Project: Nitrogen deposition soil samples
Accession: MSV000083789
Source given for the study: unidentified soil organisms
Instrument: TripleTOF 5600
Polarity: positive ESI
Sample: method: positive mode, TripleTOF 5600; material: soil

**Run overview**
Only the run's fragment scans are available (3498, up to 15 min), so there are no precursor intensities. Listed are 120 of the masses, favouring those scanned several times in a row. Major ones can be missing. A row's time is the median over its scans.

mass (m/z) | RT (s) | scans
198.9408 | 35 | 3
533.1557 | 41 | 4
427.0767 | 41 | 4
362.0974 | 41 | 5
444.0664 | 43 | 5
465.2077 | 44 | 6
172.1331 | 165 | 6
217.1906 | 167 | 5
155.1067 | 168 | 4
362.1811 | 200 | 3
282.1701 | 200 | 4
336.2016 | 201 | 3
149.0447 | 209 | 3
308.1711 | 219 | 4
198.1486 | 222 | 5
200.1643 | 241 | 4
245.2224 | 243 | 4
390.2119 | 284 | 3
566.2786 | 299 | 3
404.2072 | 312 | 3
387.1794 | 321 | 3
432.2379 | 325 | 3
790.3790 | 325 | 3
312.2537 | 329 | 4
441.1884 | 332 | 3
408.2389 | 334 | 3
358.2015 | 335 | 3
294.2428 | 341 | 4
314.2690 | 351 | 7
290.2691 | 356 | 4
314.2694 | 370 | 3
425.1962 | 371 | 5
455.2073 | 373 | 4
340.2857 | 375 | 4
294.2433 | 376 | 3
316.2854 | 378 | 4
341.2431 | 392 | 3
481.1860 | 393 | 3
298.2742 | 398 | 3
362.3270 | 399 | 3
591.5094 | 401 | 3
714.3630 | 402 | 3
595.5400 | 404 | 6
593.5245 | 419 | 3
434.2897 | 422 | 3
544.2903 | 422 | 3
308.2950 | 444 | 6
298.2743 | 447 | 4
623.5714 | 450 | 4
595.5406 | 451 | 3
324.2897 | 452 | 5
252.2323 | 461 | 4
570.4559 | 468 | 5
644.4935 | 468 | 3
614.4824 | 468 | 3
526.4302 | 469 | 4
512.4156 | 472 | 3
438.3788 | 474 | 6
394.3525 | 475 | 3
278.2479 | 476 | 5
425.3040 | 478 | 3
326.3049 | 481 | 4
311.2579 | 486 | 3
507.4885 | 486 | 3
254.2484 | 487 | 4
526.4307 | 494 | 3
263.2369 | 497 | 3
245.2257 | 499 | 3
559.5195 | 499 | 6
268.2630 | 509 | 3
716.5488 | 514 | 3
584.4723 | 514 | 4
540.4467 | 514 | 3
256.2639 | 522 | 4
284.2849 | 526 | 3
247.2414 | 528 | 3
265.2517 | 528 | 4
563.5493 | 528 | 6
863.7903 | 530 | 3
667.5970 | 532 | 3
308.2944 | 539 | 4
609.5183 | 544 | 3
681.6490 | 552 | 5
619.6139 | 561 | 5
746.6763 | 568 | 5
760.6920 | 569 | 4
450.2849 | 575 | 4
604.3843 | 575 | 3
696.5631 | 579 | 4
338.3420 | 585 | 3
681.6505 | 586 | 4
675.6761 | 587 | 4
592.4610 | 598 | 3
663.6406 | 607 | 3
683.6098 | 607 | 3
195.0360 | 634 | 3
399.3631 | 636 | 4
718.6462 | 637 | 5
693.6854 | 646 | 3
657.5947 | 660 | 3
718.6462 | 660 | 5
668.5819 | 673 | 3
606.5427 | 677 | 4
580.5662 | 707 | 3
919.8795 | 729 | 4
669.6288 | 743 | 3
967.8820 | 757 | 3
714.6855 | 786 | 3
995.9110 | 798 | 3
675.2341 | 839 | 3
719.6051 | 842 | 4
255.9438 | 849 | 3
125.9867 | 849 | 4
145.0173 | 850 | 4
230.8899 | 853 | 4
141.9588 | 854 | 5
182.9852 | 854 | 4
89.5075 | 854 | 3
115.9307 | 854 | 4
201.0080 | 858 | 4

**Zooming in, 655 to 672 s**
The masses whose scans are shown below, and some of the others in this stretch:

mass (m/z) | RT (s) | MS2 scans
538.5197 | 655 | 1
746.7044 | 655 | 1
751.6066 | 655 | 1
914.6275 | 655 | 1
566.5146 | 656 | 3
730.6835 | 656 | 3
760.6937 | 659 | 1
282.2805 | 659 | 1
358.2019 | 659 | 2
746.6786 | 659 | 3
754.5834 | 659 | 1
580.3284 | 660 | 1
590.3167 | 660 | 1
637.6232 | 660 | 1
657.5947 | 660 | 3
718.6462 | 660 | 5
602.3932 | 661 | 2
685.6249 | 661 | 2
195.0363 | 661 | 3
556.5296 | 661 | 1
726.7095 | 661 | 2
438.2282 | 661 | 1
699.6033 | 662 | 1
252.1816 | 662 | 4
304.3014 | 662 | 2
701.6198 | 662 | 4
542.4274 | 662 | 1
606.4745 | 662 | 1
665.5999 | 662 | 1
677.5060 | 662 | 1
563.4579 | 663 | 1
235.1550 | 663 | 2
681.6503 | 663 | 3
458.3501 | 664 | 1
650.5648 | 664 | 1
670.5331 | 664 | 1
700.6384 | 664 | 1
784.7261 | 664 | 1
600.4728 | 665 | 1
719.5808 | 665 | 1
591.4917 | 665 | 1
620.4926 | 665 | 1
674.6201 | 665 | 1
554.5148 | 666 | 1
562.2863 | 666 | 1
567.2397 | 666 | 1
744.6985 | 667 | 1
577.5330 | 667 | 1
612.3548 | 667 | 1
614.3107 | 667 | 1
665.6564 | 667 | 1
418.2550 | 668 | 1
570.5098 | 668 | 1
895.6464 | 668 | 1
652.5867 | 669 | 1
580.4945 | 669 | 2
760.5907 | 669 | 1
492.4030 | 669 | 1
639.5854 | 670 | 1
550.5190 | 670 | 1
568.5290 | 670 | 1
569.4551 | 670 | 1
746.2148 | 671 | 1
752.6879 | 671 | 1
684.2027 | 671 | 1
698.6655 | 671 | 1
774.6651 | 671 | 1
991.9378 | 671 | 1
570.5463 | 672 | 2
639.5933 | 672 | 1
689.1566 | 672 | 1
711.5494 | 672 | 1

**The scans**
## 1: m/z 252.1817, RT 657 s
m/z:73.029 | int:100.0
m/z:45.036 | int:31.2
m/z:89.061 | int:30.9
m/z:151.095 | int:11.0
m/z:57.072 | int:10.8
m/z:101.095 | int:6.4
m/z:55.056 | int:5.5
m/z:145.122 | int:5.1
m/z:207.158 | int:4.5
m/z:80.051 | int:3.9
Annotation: Tentatively 2-[2-(2-butoxyethoxy)ethoxy]ethyl formate, CCCCOCCOCCOCCOC=O (C11H22O5, [M+NH4]+). Estimated probability 0.60. Class: Carboxylic acids and derivatives.
Chance of each structure for C11H22O5 [M+NH4]+: 2-[2-(2-butoxyethoxy)ethoxy]ethyl formate, CCCCOCCOCCOCCOC=O, p=60%; not listed, p=40%

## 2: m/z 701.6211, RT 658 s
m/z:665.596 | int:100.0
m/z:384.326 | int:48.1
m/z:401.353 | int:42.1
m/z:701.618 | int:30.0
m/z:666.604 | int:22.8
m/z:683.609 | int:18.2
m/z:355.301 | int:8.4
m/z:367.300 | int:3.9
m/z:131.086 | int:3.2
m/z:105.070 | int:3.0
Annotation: Neutral losses: H2O to 683.609, 2 H2O to 665.596. Tentatively CCCCCCC(O)CCCCCCCCCCC(=O)NCc1cccc(CNC(=O)CCCCCCCCCCC(O)CCCCCC)c1 or a related isomer (C44H80N2O4, [M+H]+). Estimated probability 0.55.

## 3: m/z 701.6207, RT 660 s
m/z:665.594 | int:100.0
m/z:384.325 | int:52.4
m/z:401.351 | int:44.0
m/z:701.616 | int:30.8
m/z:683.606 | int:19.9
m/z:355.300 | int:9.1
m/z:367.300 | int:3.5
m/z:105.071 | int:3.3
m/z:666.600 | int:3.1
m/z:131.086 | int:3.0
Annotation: Tentatively CCCCCCC(O)CCCCCCCCCCC(=O)NCc1cccc(CNC(=O)CCCCCCCCCCC(O)CCCCCC)c1 or a related isomer (C44H80N2O4, [M+H]+). Estimated probability 0.55.

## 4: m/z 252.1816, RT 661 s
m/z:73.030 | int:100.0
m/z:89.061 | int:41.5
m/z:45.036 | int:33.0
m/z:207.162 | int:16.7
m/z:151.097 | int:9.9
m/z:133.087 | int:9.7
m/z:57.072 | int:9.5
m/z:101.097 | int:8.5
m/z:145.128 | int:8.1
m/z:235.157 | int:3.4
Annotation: Tentatively 2-[2-(2-butoxyethoxy)ethoxy]ethyl formate, CCCCOCCOCCOCCOC=O (C11H22O5, [M+NH4]+). Estimated probability 0.60. Class: Carboxylic acids and derivatives.
Chance of each structure for C11H22O5 [M+NH4]+: 2-[2-(2-butoxyethoxy)ethoxy]ethyl formate, CCCCOCCOCCOCCOC=O, p=60%; not listed, p=40%

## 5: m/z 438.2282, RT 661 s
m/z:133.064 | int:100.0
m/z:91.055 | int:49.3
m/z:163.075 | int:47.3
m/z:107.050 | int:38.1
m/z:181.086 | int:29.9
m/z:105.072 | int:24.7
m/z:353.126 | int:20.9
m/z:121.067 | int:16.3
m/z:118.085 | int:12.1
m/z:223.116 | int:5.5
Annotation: Ion formula probably C26H32NO5+. Estimated probability 0.85.

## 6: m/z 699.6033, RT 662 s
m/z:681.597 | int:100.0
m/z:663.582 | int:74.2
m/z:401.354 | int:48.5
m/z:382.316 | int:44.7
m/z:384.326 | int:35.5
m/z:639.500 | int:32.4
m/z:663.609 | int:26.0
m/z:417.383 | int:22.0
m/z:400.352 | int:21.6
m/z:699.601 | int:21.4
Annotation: Neutral losses: H2O to 681.597, 2 H2O to 663.582. Formula: undetermined. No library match.

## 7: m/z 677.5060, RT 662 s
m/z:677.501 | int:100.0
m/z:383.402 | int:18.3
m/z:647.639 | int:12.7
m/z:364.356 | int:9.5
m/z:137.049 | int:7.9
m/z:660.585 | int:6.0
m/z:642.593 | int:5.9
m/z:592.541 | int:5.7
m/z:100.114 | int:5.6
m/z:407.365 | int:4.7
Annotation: Low-mass fragments fit 100.114 C6H14N+. Formula: undetermined. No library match.

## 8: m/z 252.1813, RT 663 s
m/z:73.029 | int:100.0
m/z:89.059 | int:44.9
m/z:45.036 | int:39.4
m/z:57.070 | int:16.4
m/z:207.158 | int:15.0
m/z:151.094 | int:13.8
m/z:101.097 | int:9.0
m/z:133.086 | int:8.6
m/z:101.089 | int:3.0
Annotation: Tentatively 2-[2-(2-butoxyethoxy)ethoxy]ethyl formate, CCCCOCCOCCOCCOC=O (C11H22O5, [M+NH4]+). Estimated probability 0.60. Class: Carboxylic acids and derivatives.
Chance of each structure for C11H22O5 [M+NH4]+: 2-[2-(2-butoxyethoxy)ethoxy]ethyl formate, CCCCOCCOCCOCCOC=O, p=60%; not listed, p=40%

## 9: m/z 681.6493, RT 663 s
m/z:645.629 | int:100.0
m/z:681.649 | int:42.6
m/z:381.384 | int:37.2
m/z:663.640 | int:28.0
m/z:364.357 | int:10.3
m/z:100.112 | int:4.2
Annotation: C42H85N2O4+; most likely C42H84N2O4 as [M+H]+. No structure assigned. Estimated probability 0.98.
Chance of each structure for C42H84N2O4 [M+H]+: CCCCCCC(O)CCCCCCCCCCC(=O)NCCCCCCNC(=O)CCCCCCCCCCC(O)CCCCCC, p=46%; CCCCCCCCC(O)CCCCCCCCC(=O)NCCCCCCNC(=O)CCCCCCCCC(O)CCCCCCCC, p=5%; not listed, p=49%

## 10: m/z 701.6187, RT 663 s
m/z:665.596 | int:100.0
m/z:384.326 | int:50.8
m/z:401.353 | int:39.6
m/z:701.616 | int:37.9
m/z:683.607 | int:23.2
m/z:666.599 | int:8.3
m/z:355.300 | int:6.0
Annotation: Neutral losses: H2O to 683.607, 2 H2O to 665.596. Tentatively CCCCCCC(O)CCCCCCCCCCC(=O)NCc1cccc(CNC(=O)CCCCCCCCCCC(O)CCCCCC)c1 or a related isomer (C44H80N2O4, [M+H]+). Estimated probability 0.55.

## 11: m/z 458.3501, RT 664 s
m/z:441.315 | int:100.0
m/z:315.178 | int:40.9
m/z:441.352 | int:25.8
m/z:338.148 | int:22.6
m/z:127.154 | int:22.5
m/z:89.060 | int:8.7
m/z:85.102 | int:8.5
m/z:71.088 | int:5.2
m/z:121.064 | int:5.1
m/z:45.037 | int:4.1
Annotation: Low-mass fragments fit 89.060 C4H9O2+, 85.102 C6H13+. Formula: undetermined. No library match.

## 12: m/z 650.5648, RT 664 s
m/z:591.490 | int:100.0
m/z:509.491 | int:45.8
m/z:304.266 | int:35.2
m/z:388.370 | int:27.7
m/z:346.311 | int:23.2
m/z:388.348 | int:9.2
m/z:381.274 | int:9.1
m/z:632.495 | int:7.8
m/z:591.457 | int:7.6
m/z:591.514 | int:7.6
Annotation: Neutral losses: C3H9N to 591.490. Ion formula probably C40H76NO5+. A better scan would help confirm this. Estimated probability 0.57.

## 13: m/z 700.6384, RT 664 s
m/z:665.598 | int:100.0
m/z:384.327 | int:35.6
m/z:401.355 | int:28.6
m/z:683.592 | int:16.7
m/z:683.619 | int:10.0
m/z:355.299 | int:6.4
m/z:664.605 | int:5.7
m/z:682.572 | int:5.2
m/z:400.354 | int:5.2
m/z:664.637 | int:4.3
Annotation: Neutral losses: H2O + NH3 to 665.598. Ion formula probably C44H82N3O3+. Estimated probability 0.54.

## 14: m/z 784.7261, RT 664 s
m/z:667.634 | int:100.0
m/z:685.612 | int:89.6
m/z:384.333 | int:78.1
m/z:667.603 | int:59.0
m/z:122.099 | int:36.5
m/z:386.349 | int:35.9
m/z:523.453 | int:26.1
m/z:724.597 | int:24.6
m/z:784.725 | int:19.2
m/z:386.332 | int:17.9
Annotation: Formula: undetermined. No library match.

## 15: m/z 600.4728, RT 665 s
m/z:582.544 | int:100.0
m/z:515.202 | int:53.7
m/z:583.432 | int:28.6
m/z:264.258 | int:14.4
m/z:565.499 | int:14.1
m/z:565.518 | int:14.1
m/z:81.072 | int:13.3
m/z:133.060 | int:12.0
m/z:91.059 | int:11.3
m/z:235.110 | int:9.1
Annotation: Formula: undetermined. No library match.

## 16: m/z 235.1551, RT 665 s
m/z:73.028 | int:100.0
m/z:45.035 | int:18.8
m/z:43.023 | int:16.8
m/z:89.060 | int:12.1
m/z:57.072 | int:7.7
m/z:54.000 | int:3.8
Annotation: C11H23O5+; most likely C11H22O5 as [M+H]+. No structure assigned. Estimated probability 0.98. Class: Carboxylic acids and derivatives.
Chance of each structure for C11H22O5 [M+H]+: 2-[2-(2-butoxyethoxy)ethoxy]ethyl formate, CCCCOCCOCCOCCOC=O, p=28%; not listed, p=72%

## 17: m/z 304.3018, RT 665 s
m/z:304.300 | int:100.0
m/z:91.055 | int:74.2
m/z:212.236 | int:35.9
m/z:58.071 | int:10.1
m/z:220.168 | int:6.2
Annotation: [M]+ of C21H38N; probably Benzododecinium, CCCCCCCCCCCC[N+](C)(C)Cc1ccccc1 or a near isomer. A better scan would help confirm this. Estimated probability 0.80.

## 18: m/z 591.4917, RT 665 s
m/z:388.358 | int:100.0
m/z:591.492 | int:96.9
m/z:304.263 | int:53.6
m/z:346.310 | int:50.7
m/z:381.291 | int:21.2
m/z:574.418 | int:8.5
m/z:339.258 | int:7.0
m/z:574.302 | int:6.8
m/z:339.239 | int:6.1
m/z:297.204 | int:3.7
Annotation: C39H63N2O2+; most likely C39H62N2O2 as [M+H]+. No structure assigned. Estimated probability 0.89.
Chance of each structure for C39H62N2O2 [M+H]+: CCCCCCCCCCCCCC(=O)N(C(=O)Nc1c(C(C)C)cccc1C(C)C)c1c(C(C)C)cccc1C(C)C (in silico), p=19%; not listed, p=81%

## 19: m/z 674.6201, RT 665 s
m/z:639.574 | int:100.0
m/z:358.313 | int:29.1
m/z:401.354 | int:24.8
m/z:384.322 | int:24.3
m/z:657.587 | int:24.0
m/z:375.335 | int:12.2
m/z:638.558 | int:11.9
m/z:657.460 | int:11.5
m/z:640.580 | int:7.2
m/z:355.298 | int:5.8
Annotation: Ion formula probably C42H80N3O3+. Another ion of the same compound would help confirm this.

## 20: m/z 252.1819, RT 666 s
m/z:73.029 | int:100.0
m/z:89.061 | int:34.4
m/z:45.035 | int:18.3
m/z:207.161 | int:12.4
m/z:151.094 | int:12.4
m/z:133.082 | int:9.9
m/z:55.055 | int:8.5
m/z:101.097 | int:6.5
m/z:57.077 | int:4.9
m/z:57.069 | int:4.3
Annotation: Neutral losses: CH3NO to 207.161. Tentatively 2-[2-(2-butoxyethoxy)ethoxy]ethyl formate, CCCCOCCOCCOCCOC=O (C11H22O5, [M+NH4]+). Estimated probability 0.60. Class: Carboxylic acids and derivatives.
Chance of each structure for C11H22O5 [M+NH4]+: 2-[2-(2-butoxyethoxy)ethoxy]ethyl formate, CCCCOCCOCCOCCOC=O, p=60%; not listed, p=40%

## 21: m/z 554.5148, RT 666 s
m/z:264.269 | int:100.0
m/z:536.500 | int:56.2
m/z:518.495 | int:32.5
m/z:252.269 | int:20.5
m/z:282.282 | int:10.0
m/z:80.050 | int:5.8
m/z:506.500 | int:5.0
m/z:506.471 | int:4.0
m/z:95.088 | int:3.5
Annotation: C34H68NO4+; most likely C34H67NO4 as [M+H]+. No structure assigned. Estimated probability 0.98.

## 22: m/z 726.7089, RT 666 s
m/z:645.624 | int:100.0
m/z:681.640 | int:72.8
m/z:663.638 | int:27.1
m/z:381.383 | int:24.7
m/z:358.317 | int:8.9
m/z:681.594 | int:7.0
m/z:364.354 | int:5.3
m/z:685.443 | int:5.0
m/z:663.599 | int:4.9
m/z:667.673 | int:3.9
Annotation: Formula candidates: C49H92NO2+, score 0.39. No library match.

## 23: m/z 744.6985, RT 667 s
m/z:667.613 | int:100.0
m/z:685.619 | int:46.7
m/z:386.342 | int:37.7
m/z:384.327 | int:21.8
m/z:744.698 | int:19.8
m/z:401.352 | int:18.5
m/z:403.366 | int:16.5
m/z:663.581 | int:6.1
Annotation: Formula candidates: C47H90N3O3+, score 0.44. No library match.

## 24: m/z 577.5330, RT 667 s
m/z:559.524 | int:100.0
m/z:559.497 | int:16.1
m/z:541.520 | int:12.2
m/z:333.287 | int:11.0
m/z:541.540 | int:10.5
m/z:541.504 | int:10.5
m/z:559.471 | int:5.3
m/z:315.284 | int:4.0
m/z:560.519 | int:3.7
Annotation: Neutral losses: H2O to 559.524. Ion formula probably C36H69N2O3+. Estimated probability 0.56.
Chance of each structure for C36H68N2O3 [M+H]+: 2,3-bis(2-hydroxypentadecylamino)phenol, CCCCCCCCCCCCCC(O)CNc1cccc(O)c1NCC(O)CCCCCCCCCCCCC, p=20%; not listed, p=80%

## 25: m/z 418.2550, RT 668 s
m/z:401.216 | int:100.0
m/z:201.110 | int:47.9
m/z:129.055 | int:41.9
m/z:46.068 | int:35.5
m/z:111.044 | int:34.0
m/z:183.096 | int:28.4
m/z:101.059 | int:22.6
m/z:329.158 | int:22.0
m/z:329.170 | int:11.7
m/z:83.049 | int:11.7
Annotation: Formula candidates: C19H36N3O7+, score 0.10. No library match.

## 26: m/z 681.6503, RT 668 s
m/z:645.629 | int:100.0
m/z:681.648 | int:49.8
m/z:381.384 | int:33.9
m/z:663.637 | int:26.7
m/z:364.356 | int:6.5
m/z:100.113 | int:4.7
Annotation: C42H85N2O4+; most likely C42H84N2O4 as [M+H]+. No structure assigned. Estimated probability 0.98. Class: Fatty Acyls.
Chance of each structure for C42H84N2O4 [M+H]+: CCCCCCC(O)CCCCCCCCCCC(=O)NCCCCCCNC(=O)CCCCCCCCCCC(O)CCCCCC, p=46%; CCCCCCCCC(O)CCCCCCCCC(=O)NCCCCCCNC(=O)CCCCCCCCC(O)CCCCCCCC, p=5%; not listed, p=49%

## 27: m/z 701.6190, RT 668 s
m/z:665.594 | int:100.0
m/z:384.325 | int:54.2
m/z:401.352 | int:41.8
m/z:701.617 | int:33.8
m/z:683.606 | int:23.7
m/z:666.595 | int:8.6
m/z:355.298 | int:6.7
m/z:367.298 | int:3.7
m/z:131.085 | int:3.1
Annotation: Neutral losses: H2O to 683.606, 2 H2O to 665.594. Tentatively CCCCCCC(O)CCCCCCCCCCC(=O)NCc1cccc(CNC(=O)CCCCCCCCCCC(O)CCCCCC)c1 or a related isomer (C44H80N2O4, [M+H]+). Estimated probability 0.55. Class: Fatty Acyls.

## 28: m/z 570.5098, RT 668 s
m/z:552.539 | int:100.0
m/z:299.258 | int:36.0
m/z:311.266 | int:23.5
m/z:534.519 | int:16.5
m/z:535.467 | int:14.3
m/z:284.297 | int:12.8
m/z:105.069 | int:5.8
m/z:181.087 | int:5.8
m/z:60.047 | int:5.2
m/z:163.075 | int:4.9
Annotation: Composition C34H68NO5+; not identified further. A better scan would help confirm this.

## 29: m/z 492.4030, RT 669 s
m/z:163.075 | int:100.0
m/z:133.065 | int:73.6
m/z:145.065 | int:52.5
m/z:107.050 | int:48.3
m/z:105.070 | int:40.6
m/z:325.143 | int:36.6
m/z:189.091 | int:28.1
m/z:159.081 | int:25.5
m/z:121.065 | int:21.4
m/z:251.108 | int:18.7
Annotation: Low-mass fragments fit 105.070 C8H9+. Formula candidates: C30H54NO4+, score 0.52. If right, neutral C30H53NO4, [M+H]+. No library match.

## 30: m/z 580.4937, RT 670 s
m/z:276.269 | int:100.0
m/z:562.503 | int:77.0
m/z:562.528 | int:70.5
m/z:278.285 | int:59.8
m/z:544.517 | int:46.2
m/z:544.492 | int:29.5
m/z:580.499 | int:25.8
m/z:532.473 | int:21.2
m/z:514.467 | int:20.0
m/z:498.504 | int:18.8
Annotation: Ion formula probably C35H66NO5+.

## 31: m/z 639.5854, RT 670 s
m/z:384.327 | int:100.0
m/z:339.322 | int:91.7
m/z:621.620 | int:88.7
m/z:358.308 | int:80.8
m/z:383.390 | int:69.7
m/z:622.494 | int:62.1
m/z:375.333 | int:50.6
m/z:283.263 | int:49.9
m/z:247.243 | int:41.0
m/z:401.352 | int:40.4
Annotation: Ion formula probably C40H79O5+. A better scan would help confirm this.

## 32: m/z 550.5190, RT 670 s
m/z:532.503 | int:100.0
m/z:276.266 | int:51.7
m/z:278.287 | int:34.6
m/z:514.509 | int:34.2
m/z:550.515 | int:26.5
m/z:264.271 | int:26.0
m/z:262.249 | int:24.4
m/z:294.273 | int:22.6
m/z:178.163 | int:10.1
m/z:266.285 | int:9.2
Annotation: Ion formula probably C35H68NO3+. A better scan would help confirm this.

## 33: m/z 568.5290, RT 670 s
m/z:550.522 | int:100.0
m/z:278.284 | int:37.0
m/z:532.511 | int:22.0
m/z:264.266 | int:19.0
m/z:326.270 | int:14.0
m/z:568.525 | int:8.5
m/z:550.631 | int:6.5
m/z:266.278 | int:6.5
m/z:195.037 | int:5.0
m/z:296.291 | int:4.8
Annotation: Neutral losses: H2O to 550.522, 2 H2O to 532.511. Tentatively the lipid Cer 35:1;O3 (C35H69NO4, [M+H]+). Estimated probability 0.51.

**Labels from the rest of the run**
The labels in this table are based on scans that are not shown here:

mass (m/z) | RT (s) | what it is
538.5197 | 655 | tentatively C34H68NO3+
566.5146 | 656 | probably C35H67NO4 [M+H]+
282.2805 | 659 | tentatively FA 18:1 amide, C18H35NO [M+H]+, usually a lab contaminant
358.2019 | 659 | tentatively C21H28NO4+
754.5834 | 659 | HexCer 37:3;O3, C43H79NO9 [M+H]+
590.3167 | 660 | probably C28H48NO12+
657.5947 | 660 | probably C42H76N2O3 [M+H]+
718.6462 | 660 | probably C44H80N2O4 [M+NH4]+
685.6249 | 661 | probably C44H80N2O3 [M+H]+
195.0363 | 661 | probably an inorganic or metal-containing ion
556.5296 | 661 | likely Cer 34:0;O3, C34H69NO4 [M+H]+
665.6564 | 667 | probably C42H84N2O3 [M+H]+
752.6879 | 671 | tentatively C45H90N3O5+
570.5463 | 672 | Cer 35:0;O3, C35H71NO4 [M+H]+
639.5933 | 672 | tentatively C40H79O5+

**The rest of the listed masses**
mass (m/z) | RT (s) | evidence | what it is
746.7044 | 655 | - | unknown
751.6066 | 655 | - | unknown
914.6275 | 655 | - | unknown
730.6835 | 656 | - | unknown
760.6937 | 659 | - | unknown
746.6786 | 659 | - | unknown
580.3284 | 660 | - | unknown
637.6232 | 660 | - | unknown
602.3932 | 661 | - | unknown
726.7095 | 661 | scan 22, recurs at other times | unknown (perhaps background, or a peak's tail)
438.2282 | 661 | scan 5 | tentatively C26H32NO5+
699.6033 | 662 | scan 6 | unknown
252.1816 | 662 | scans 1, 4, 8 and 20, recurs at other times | tentatively 2-[2-(2-butoxyethoxy)ethoxy]ethyl formate, C11H22O5 [M+NH4]+, usually a lab contaminant (perhaps background, or a peak's tail)
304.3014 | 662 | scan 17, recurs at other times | likely Benzododecinium or an isomer, C21H38N [M]+, usually a lab contaminant (perhaps background, or a peak's tail)
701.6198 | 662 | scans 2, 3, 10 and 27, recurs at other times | tentatively CCCCCCC(O)CCCCCCCCCCC(=O)NCc1cccc(CNC(=O)CCCCCCCCCCC(O)CCCCCC)c1 or an isomer, C44H80N2O4 [M+H]+, usually a lab contaminant (perhaps background, or a peak's tail)
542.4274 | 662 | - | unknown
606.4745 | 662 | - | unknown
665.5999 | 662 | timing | probably [M+H-2H2O]+ of the molecule that gives 718.6462 (C44H80N2O4)
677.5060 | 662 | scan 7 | unknown
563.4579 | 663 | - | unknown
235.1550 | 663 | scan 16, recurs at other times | probably C11H22O5 [M+H]+ (perhaps background, or a peak's tail)
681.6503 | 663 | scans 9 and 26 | probably C42H84N2O4 [M+H]+
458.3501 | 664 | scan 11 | unknown
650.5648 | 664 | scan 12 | tentatively C40H76NO5+
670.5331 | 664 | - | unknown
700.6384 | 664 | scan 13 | tentatively C44H82N3O3+
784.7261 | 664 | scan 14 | unknown
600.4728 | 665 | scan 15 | unknown
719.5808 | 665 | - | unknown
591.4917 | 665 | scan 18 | probably C39H62N2O2 [M+H]+
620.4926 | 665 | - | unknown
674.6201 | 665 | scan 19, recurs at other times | tentatively C42H80N3O3+ (perhaps background, or a peak's tail)
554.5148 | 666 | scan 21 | probably C34H67NO4 [M+H]+
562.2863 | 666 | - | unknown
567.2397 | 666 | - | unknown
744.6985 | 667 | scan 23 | unknown
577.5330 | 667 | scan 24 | tentatively C36H69N2O3+
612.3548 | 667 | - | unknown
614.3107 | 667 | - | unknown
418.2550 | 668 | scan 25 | unknown
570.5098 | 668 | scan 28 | probably C34H68NO5+
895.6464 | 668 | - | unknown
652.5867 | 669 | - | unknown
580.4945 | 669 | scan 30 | tentatively C35H66NO5+
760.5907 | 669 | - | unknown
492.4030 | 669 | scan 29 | unknown
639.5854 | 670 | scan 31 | tentatively C40H79O5+
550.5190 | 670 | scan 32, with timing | probably [M+H-H2O]+ of the molecule that gives 568.5290 (tentatively Cer 35:1;O3)
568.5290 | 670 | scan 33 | tentatively Cer 35:1;O3, C35H69NO4 [M+H]+
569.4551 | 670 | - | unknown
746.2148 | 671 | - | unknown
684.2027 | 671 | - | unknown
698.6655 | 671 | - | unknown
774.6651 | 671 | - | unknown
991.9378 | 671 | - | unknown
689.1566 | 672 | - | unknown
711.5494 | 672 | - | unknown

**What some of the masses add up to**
- At 660 s, 2 masses probably come from one molecule, C44H80N2O4: 718.6462 [M+NH4]+ and 665.5999 [M+H-2H2O]+.
- At 670 s, 2 masses probably come from one molecule, tentatively Cer 35:1;O3 (C35H69NO4): 568.5290 [M+H]+ and 550.5190 [M+H-H2O]+.